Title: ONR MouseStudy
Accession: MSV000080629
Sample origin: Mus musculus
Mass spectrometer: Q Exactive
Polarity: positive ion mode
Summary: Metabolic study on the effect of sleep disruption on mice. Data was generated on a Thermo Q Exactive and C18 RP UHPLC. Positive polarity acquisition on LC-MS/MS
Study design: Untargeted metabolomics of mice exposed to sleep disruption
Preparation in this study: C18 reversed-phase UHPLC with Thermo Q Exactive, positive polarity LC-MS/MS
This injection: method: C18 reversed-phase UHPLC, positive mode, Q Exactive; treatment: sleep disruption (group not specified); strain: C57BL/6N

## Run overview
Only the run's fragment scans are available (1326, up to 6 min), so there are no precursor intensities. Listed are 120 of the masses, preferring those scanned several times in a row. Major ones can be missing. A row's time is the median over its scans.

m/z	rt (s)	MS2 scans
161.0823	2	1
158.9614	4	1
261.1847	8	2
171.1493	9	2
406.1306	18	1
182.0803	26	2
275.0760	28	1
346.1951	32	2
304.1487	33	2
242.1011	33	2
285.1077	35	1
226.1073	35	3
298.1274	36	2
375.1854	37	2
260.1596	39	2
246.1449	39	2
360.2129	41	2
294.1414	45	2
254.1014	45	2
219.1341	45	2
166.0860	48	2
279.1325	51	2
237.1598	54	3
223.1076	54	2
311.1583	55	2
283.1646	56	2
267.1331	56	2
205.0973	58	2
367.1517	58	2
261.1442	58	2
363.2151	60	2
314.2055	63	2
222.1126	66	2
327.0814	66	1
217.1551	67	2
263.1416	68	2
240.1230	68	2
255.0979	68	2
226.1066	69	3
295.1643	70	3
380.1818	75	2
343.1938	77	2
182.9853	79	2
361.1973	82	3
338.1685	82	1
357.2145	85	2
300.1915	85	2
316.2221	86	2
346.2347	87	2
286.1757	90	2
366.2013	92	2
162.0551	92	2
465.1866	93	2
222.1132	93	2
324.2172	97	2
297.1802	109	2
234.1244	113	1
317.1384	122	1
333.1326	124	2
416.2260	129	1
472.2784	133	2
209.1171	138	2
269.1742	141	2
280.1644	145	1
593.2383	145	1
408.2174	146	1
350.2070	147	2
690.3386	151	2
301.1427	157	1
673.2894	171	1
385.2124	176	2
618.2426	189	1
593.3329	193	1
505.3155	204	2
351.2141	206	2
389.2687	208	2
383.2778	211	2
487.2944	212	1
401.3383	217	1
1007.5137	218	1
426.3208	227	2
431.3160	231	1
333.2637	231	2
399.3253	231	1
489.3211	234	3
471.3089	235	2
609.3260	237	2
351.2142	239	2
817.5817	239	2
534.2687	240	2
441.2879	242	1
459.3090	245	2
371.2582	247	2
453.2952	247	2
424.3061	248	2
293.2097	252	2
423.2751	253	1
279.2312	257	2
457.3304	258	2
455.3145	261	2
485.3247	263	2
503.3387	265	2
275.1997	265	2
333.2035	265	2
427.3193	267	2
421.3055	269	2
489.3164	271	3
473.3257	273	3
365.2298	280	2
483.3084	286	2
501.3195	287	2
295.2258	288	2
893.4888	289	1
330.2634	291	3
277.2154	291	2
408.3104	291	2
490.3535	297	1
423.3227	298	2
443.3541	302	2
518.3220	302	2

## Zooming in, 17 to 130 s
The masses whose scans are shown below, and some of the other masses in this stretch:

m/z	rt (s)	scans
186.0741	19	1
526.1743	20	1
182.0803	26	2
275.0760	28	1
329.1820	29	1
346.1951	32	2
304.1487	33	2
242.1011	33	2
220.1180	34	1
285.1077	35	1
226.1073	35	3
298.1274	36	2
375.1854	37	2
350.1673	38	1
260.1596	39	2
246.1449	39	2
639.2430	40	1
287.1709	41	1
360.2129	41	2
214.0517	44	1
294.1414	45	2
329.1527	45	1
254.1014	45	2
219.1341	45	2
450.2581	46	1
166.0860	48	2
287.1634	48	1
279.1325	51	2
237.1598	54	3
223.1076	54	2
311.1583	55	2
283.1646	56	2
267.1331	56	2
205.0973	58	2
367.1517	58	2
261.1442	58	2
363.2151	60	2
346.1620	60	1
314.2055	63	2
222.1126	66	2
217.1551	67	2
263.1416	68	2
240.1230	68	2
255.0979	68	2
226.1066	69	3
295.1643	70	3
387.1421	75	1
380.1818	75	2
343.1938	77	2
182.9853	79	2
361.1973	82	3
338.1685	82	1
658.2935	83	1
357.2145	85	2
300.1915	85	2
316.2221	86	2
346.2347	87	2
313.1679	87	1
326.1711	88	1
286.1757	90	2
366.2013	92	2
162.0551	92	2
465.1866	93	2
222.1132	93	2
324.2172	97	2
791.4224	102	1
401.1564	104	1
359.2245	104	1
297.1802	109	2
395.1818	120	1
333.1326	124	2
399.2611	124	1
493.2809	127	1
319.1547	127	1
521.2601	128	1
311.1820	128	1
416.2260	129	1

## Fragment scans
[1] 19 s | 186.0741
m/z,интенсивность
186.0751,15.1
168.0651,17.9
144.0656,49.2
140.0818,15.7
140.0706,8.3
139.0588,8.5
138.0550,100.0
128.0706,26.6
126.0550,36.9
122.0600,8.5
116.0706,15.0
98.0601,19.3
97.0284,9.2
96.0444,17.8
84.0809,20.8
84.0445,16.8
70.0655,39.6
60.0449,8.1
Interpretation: Fragments with one fitting formula: 144.0656 C6H10NO3+, 116.0706 C5H10NO2+, 84.0809 C5H10N+, 70.0655 C4H8N+, 60.0449 C2H6NO+. No confident formula. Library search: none.

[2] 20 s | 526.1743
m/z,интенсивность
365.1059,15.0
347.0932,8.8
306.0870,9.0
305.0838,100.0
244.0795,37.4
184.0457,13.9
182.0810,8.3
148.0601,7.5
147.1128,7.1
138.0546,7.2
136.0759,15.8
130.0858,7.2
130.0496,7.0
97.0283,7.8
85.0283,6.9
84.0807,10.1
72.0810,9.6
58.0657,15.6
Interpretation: C18H33NNaO15+; most likely C18H33NO15 as [M+Na]+. No structure assigned. Confidence 0.82.
Peak assignments:
347.0932 C12H20NaO10+
305.0838 C10H18NaO9+
244.0795 C8H15NNaO6+
184.0457 C4H10NO7+
182.0810 C9H12NO3+
148.0601 C5H10NO4+
138.0546 C7H8NO2+
136.0759 C8H10NO+
130.0858 C6H12NO2+
130.0496 C5H8NO3+
97.0283 C5H5O2+
85.0283 C4H5O2+
84.0807 C5H10N+
72.0810 C4H10N+
58.0657 C3H8N+

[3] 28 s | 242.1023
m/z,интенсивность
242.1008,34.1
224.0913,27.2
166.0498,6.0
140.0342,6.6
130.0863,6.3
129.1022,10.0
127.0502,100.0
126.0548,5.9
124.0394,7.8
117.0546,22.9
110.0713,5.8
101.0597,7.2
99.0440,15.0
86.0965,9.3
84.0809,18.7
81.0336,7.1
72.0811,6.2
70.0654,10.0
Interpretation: Best ion formula, uncertain: C11H16NO5+. This scan alone may not settle the call.

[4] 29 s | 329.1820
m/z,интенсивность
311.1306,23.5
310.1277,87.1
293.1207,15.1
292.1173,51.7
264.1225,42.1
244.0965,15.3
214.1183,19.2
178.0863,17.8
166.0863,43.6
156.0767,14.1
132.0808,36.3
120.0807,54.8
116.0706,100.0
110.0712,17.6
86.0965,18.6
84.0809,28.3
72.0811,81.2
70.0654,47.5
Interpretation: Tentatively Val-Asn-Pro, CC(C)C(N)C(=O)NC(CC(N)=O)C(=O)N1CCCC1C(=O)O or a related isomer (C14H24N4O5, [M+H]+). Confidence 0.50.
Possible structures for C14H24N4O5 [M+H]+ (probability):
Val-Asn-Pro, CC(C)C(N)C(=O)NC(CC(N)=O)C(=O)N1CCCC1C(=O)O: 0.11
Asn-Val-Pro, CC(C)C(NC(=O)C(N)CC(N)=O)C(=O)N1CCCC1C(=O)O: 0.06
other: 0.83
Peak assignments:
214.1183 C9H16N3O3+
178.0863 C10H12NO2+
166.0863 C9H12NO2+
156.0767 C6H10N3O2+
132.0808 C9H10N+
120.0807 C8H10N+
116.0706 C5H10NO2+
110.0712 C5H8N3+
86.0965 C5H12N+
84.0809 C5H10N+
72.0811 C4H10N+
70.0654 C4H8N+

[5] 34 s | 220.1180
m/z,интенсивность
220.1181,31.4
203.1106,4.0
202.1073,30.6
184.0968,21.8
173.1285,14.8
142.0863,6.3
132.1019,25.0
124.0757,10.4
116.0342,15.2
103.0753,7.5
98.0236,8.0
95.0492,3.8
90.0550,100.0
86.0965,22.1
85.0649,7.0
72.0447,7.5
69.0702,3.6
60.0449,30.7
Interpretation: C9H17NO5, [M+H]+: pantothenic acid or an isomer (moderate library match). CC(C)(CO)C(O)C(=O)NCCC(=O)O.
Peak assignments:
220.1181 C9H18NO5+ (precursor)
202.1073 C9H16NO4+ loss of H2O
184.0968 C9H14NO3+ loss of 2 H2O
142.0863 C7H12NO2+ loss of C2H6O3
124.0757 C7H10NO+
116.0342 C4H6NO3+
103.0753 C5H11O2+
98.0236 C4H4NO2+
95.0492 C6H7O+
90.0550 C3H8NO2+
86.0965 C5H12N+
85.0649 C5H9O+
72.0447 C3H6NO+
69.0702 C5H9+

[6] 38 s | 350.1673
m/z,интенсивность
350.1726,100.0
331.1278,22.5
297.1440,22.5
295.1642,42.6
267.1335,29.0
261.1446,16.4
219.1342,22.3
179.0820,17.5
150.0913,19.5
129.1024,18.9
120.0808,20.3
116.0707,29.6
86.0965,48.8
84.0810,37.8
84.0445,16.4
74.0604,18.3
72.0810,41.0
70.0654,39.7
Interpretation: Fragments with one fitting formula: 120.0808 C8H10N+, 116.0707 C5H10NO2+, 86.0965 C5H12N+, 84.0810 C5H10N+, 84.0445 C4H6NO+, 74.0604 C3H8NO+, 72.0810 C4H10N+, 70.0654 C4H8N+. No confident formula. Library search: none.

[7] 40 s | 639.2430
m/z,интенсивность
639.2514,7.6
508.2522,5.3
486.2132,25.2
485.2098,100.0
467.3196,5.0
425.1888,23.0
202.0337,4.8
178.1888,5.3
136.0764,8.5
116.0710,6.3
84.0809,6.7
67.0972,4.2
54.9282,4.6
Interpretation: Fragments with one fitting formula: 136.0764 C8H10NO+, 116.0710 C5H10NO2+, 84.0809 C5H10N+. No confident formula. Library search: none.

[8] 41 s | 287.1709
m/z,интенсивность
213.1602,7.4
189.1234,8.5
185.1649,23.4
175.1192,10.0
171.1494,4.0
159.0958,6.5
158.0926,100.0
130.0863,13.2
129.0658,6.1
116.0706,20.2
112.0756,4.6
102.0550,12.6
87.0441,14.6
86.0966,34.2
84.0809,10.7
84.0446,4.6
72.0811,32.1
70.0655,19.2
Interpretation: Best ion formula, uncertain: C12H23N4O4+. This ion alone may not settle the call. Confidence 0.53.
Peak assignments:
213.1602 C11H21N2O2+ loss of CH2N2O2
189.1234 C8H17N2O3+ loss of C4H6N2O
185.1649 C10H21N2O+
175.1192 C6H15N4O2+
158.0926 C6H12N3O2+
130.0863 C6H12NO2+
129.0658 C5H9N2O2+
116.0706 C5H10NO2+
112.0756 C6H10NO+
102.0550 C4H8NO2+
87.0441 C4H7O2+
86.0966 C5H12N+
84.0809 C5H10N+
84.0446 C4H6NO+
72.0811 C4H10N+
70.0655 C4H8N+

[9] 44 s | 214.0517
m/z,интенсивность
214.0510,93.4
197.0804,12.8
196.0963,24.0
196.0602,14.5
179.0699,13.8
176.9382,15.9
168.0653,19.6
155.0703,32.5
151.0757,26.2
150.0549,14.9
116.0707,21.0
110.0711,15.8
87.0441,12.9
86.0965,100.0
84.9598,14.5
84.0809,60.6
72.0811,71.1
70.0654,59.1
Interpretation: Fragments with one fitting formula: 116.0707 C5H10NO2+, 87.0441 C4H7O2+, 84.0809 C5H10N+, 72.0811 C4H10N+, 70.0654 C4H8N+. No confident formula. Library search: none.

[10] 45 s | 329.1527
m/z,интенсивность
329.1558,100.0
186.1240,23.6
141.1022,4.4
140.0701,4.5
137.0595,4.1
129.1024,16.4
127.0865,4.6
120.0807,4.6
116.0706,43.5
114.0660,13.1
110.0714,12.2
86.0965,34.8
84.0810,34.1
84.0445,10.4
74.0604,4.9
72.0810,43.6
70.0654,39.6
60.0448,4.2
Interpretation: Fragments with one fitting formula: 120.0807 C8H10N+, 116.0706 C5H10NO2+, 114.0660 C4H8N3O+, 86.0965 C5H12N+, 84.0810 C5H10N+, 84.0445 C4H6NO+, 74.0604 C3H8NO+, 72.0810 C4H10N+, 70.0654 C4H8N+, 60.0448 C2H6NO+. No confident formula. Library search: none.

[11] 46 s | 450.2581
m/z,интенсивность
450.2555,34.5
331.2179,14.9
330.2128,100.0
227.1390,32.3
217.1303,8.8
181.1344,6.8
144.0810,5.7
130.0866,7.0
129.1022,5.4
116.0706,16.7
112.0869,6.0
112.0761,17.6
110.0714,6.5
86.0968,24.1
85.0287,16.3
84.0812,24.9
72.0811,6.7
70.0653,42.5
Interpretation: Fragments with one fitting formula: 144.0810 C10H10N+, 130.0866 C6H12NO2+, 116.0706 C5H10NO2+, 112.0761 C6H10NO+, 86.0968 C5H12N+, 85.0287 C4H5O2+, 84.0812 C5H10N+, 72.0811 C4H10N+, 70.0653 C4H8N+. No confident formula. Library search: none.

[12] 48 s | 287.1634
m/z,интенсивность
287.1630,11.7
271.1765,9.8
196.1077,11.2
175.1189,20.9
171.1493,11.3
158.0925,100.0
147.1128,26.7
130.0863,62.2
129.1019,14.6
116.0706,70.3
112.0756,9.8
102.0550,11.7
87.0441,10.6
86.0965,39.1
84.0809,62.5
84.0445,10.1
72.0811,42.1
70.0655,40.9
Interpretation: Fragments with one fitting formula: 87.0441 C4H7O2+, 86.0965 C5H12N+, 84.0809 C5H10N+, 84.0445 C4H6NO+, 72.0811 C4H10N+, 70.0655 C4H8N+. No confident formula. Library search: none.

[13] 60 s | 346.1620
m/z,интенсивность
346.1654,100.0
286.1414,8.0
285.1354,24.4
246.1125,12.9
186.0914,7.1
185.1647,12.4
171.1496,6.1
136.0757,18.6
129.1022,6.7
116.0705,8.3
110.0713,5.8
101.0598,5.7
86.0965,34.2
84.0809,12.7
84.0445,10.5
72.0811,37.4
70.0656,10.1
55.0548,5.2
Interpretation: Fragments with one fitting formula: 171.1496 C9H19N2O+, 116.0705 C5H10NO2+, 86.0965 C5H12N+, 84.0809 C5H10N+, 84.0445 C4H6NO+, 72.0811 C4H10N+, 70.0656 C4H8N+, 55.0548 C4H7+. No confident formula. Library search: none.

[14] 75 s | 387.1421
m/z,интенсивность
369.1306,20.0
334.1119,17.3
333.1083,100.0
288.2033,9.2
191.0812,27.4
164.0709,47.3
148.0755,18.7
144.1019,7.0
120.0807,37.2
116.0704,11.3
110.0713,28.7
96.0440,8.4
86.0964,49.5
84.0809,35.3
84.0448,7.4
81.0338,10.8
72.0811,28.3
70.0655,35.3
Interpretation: Precursor loses H2O to 369.1306. Fragments with one fitting formula: 120.0807 C8H10N+, 116.0704 C5H10NO2+, 86.0964 C5H12N+, 84.0809 C5H10N+, 84.0448 C4H6NO+, 81.0338 C5H5O+, 72.0811 C4H10N+, 70.0655 C4H8N+. No confident formula. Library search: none.

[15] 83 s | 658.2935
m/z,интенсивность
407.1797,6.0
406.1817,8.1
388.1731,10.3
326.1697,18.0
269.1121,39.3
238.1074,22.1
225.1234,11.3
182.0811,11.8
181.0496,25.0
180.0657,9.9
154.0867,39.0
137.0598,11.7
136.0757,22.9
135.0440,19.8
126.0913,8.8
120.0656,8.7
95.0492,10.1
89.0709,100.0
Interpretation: Fragments with one fitting formula: 154.0867 C8H12NO2+, 120.0656 C4H10NO3+, 89.0709 C3H9N2O+. No confident formula. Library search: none.

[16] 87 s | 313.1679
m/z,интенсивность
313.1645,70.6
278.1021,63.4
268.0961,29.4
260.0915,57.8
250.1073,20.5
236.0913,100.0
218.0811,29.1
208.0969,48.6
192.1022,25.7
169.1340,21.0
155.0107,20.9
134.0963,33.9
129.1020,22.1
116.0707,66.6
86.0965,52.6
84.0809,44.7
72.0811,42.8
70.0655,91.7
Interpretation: Fragments with one fitting formula: 169.1340 C9H17N2O+, 134.0963 C9H12N+, 116.0707 C5H10NO2+, 86.0965 C5H12N+, 84.0809 C5H10N+, 72.0811 C4H10N+, 70.0655 C4H8N+. No confident formula. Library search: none.

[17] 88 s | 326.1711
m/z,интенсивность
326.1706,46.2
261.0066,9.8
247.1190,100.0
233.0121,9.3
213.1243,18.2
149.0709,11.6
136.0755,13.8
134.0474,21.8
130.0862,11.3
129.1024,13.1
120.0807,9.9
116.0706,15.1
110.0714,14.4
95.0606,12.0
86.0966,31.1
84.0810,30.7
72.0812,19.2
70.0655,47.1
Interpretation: Best ion formula, uncertain: C15H24N3O5+. This ion alone may not settle the call. Confidence 0.55.
Peak assignments:
326.1706 C15H24N3O5+ (precursor)
247.1190 C14H17NO3+•
213.1243 C10H17N2O3+
149.0709 C8H9N2O+
136.0755 C8H10NO+
134.0474 C7H6N2O+•
130.0862 C6H12NO2+
129.1024 C6H13N2O+
120.0807 C8H10N+
116.0706 C5H10NO2+
110.0714 C5H8N3+
95.0606 C5H7N2+
86.0966 C5H12N+
84.0810 C5H10N+
72.0812 C4H10N+
70.0655 C4H8N+

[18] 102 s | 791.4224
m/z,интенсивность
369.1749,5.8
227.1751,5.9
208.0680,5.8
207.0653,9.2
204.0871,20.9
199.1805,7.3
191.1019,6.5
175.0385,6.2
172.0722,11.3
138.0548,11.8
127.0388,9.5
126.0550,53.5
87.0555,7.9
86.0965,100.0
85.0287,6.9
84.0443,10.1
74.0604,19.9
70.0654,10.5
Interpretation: Fragments with one fitting formula: 87.0555 C3H7N2O+, 86.0965 C5H12N+, 85.0287 C4H5O2+, 84.0443 C4H6NO+, 74.0604 C3H8NO+, 70.0654 C4H8N+. No confident formula. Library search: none.

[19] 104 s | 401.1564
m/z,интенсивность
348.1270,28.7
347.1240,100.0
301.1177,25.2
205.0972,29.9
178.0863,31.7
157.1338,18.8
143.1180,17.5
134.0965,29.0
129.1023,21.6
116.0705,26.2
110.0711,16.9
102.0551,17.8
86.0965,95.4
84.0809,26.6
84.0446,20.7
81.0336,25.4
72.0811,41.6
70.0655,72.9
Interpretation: Precursor loses 3 H2O to 347.1240. Fragments with one fitting formula: 157.1338 C8H17N2O+, 134.0965 C9H12N+, 116.0705 C5H10NO2+, 102.0551 C4H8NO2+, 86.0965 C5H12N+, 84.0809 C5H10N+, 84.0446 C4H6NO+, 72.0811 C4H10N+, 70.0655 C4H8N+. Tentative formulas, best first: C17H25N2O9+, score 0.37; C18H21N6O5+, score 0.19. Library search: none.

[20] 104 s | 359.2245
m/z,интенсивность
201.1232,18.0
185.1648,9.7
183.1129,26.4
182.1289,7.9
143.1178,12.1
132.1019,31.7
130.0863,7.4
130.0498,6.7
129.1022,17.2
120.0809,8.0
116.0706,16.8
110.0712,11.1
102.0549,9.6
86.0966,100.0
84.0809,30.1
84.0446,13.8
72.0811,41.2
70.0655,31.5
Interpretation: Fragments with one fitting formula: 130.0498 C5H8NO3+, 120.0809 C8H10N+, 116.0706 C5H10NO2+, 102.0549 C4H8NO2+, 86.0966 C5H12N+, 84.0809 C5H10N+, 84.0446 C4H6NO+, 72.0811 C4H10N+, 70.0655 C4H8N+. No confident formula. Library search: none.

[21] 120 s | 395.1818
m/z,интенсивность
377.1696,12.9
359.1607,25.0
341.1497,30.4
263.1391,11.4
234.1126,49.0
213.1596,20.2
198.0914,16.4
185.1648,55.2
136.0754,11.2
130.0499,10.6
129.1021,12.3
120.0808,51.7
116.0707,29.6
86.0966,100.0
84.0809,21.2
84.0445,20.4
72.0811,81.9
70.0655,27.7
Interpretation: C19H27N2O7+; most likely C19H26N2O7 as [M+H]+. No structure assigned. Confidence 0.89. Class: Carboxylic acids and derivatives.
Peak assignments:
377.1696 C19H25N2O6+ loss of H2O
359.1607 C19H23N2O5+ loss of 2 H2O
341.1497 C19H21N2O4+ loss of 3 H2O
263.1391 C14H19N2O3+
234.1126 C13H16NO3+
213.1596 C11H21N2O2+
198.0914 C13H12NO+
185.1648 C10H21N2O+
136.0754 C8H10NO+
130.0499 C5H8NO3+
129.1021 C6H13N2O+
120.0808 C8H10N+
116.0707 C5H10NO2+
86.0966 C5H12N+
84.0809 C5H10N+
84.0445 C4H6NO+
72.0811 C4H10N+
70.0655 C4H8N+

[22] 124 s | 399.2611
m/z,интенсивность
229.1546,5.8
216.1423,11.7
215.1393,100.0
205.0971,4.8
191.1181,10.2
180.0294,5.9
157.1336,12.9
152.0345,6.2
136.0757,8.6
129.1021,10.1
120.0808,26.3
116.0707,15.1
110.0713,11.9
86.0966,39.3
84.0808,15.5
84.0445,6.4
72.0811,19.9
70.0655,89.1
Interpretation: Tentatively CCC(C)C(NC(=O)C1CCCN1C(=O)C(NC(=O)C(C)N)C(C)C)C(=O)O or a related isomer (C19H34N4O5, [M+H]+). Confidence 0.52.
Possible structures for C19H34N4O5 [M+H]+ (probability):
CCC(C)C(NC(=O)C1CCCN1C(=O)C(NC(=O)C(C)N)C(C)C)C(=O)O: 0.12
CCC(C)C(NC(=O)C1CCCN1C(=O)C(C)NC(=O)C(N)C(C)C)C(=O)O (in silico): 0.04
other: 0.84
Peak assignments:
229.1546 C11H21N2O3+
215.1393 C10H19N2O3+
205.0971 C11H13N2O2+
191.1181 C11H15N2O+
180.0294 C8H6NO4+
157.1336 C8H17N2O+
152.0345 C7H6NO3+
136.0757 C8H10NO+
129.1021 C6H13N2O+
120.0808 C8H10N+
116.0707 C5H10NO2+
110.0713 C5H8N3+
86.0966 C5H12N+
84.0808 C5H10N+
84.0445 C4H6NO+
72.0811 C4H10N+
70.0655 C4H8N+

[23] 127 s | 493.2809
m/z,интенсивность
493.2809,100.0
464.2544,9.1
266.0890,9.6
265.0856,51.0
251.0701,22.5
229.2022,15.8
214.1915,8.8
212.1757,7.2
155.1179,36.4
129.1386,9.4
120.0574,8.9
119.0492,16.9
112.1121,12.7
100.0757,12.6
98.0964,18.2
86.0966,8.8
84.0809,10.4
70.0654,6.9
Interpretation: Tentatively O=C1C2c3cc(ccc3OC2c2ccc(O)cc2)C2CC(O)=NCCCN1CCCCNCCCN2 or a related isomer (C28H36N4O4, [M+H]+). Confidence 0.51.
Possible structures for C28H36N4O4 [M+H]+ (probability):
O=C1C2c3cc(ccc3OC2c2ccc(O)cc2)C2CC(O)=NCCCN1CCCCNCCCN2: 0.35
O=C1CC2NCCCNCCCCN(CCCN1)C(=O)C=Cc1ccc(O)c(c1)Oc1ccc2cc1: 0.12
O=C1CC2NCCCNCCCCN(CCCN1)C(=O)C1c3c(cccc32)OC1c1ccc(O)cc1: 0.11
O=C1CC2NCCCCNCCCN(CCCN1)C(=O)C1c3cc2ccc3OC1c1ccc(O)cc1: 0.06
other: 0.36
Peak assignments:
493.2809 C28H37N4O4+ (precursor)
464.2544 C27H34N3O4+ loss of CH3N
265.0856 C17H13O3+
251.0701 C16H11O3+
229.2022 C11H25N4O+
214.1915 C11H24N3O+
212.1757 C11H22N3O+
155.1179 C8H15N2O+
129.1386 C7H17N2+
120.0574 C8H8O+•
119.0492 C8H7O+
112.1121 C7H14N+
100.0757 C5H10NO+
98.0964 C6H12N+
86.0966 C5H12N+
84.0809 C5H10N+
70.0654 C4H8N+

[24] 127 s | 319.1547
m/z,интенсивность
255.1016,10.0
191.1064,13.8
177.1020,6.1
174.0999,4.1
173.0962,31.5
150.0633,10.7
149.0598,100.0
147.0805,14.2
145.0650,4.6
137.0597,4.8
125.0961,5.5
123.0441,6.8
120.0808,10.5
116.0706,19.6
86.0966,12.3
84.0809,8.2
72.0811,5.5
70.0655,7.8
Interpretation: Precursor loses C6H10O4 to 173.0962. Fragments with one fitting formula: 120.0808 C8H10N+, 116.0706 C5H10NO2+, 86.0966 C5H12N+, 84.0809 C5H10N+, 72.0811 C4H10N+, 70.0655 C4H8N+. No confident formula. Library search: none.

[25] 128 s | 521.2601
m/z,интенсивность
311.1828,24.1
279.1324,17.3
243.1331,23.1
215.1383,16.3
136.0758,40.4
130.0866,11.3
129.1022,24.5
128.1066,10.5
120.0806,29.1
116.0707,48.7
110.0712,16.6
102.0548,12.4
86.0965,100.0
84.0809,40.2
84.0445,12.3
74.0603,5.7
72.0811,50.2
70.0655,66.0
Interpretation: Best ion formula, uncertain: C25H37N4O8+. The call may need more than this one scan. Confidence 0.60.
Possible structures for C25H36N4O8 [M+H]+ (probability):
CCC(C)C(NC(=O)C1CCCN1C(=O)C(N)Cc1ccc(O)cc1)C(=O)NC(CCC(=O)O)C(=O)O (in silico): 0.08
CC(C)CC(NC(=O)C1CCCN1C(=O)C(N)Cc1ccc(O)cc1)C(=O)NC(CCC(=O)O)C(=O)O (in silico): 0.03
other: 0.89
Peak assignments:
311.1828 C12H27N2O7+
279.1324 C14H19N2O4+
243.1331 C11H19N2O4+
215.1383 C10H19N2O3+
136.0758 C8H10NO+
130.0866 C6H12NO2+
129.1022 C6H13N2O+
128.1066 C7H14NO+
120.0806 C8H10N+
116.0707 C5H10NO2+
110.0712 C5H8N3+
102.0548 C4H8NO2+
86.0965 C5H12N+
84.0809 C5H10N+
84.0445 C4H6NO+
74.0603 C3H8NO+
72.0811 C4H10N+
70.0655 C4H8N+

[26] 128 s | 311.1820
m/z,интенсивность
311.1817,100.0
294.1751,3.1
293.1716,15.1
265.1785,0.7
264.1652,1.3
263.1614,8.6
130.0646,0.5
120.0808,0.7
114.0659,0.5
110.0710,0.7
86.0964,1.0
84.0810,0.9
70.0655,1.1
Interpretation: Best ion formula, uncertain: C15H28NaO5+. Confidence 0.58.
Peak assignments:
311.1817 C15H28NaO5+ (precursor)
293.1716 C15H26NaO4+ loss of H2O
265.1785 C14H26NaO3+ loss of CH2O2
263.1614 C14H24NaO3+ loss of CH4O2

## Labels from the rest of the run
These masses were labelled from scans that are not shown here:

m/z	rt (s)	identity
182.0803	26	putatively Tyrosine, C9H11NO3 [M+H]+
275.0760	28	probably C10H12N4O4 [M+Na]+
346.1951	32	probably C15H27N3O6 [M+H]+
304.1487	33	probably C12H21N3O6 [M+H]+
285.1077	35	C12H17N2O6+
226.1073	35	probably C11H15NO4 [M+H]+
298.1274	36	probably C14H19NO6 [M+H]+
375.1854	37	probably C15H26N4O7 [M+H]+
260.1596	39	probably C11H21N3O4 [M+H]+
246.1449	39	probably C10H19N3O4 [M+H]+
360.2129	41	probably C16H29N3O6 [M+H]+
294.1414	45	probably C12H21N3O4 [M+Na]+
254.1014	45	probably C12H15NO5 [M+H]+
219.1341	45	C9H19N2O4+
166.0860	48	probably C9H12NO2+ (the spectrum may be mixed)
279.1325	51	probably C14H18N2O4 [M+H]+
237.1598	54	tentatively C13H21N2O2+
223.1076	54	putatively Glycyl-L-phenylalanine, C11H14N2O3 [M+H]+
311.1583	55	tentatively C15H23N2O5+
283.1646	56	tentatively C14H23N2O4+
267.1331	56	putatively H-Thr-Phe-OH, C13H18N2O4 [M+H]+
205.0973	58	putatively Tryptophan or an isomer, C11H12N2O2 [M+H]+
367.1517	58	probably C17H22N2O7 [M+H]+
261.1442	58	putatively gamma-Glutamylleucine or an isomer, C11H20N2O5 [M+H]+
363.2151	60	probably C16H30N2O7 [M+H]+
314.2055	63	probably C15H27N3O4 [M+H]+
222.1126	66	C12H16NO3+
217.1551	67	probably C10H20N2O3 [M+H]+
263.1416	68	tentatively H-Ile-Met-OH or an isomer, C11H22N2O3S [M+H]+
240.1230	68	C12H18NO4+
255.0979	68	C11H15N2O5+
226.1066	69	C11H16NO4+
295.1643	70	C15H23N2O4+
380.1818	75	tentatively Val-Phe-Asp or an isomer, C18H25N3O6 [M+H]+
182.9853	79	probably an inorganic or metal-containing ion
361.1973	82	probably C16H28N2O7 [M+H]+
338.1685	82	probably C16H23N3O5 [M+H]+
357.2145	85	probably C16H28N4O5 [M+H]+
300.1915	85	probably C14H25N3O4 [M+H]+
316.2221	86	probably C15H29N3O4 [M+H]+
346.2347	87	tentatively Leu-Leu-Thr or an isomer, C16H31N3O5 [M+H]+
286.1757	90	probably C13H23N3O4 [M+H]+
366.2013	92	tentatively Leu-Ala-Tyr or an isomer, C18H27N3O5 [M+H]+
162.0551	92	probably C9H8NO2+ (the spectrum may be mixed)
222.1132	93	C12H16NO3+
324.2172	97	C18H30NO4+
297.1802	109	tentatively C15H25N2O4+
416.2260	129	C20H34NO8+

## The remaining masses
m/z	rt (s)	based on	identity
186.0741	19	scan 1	unassigned
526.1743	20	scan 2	probably C18H33NO15 [M+Na]+
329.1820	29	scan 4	tentatively Val-Asn-Pro or an isomer, C14H24N4O5 [M+H]+
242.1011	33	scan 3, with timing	tentatively C11H16NO5+, though it may just be [M+Na]+ of the molecule that gives 220.1180 (tentatively pantothenic acid or an isomer)
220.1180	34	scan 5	tentatively pantothenic acid or an isomer, C9H17NO5 [M+H]+
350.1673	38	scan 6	unassigned
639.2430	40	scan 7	unassigned
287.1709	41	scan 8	tentatively C12H23N4O4+
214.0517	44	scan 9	unassigned
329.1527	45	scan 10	unassigned
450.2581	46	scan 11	unassigned
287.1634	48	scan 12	unassigned
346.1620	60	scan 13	unassigned
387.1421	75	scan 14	unassigned
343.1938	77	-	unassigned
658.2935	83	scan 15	unassigned
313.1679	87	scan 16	unassigned
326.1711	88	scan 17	tentatively C15H24N3O5+
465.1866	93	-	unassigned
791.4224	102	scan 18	unassigned
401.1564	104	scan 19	unassigned
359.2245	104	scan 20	unassigned
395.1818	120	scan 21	probably C19H26N2O7 [M+H]+
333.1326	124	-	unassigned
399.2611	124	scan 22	tentatively CCC(C)C(NC(=O)C1CCCN1C(=O)C(NC(=O)C(C)N)C(C)C)C(=O)O or an isomer, C19H34N4O5 [M+H]+
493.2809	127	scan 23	tentatively O=C1C2c3cc(ccc3OC2c2ccc(O)cc2)C2CC(O)=NCCCN1CCCCNCCCN2 or an isomer, C28H36N4O4 [M+H]+
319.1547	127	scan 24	unassigned
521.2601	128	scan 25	tentatively C25H37N4O8+
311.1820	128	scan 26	tentatively C15H28NaO5+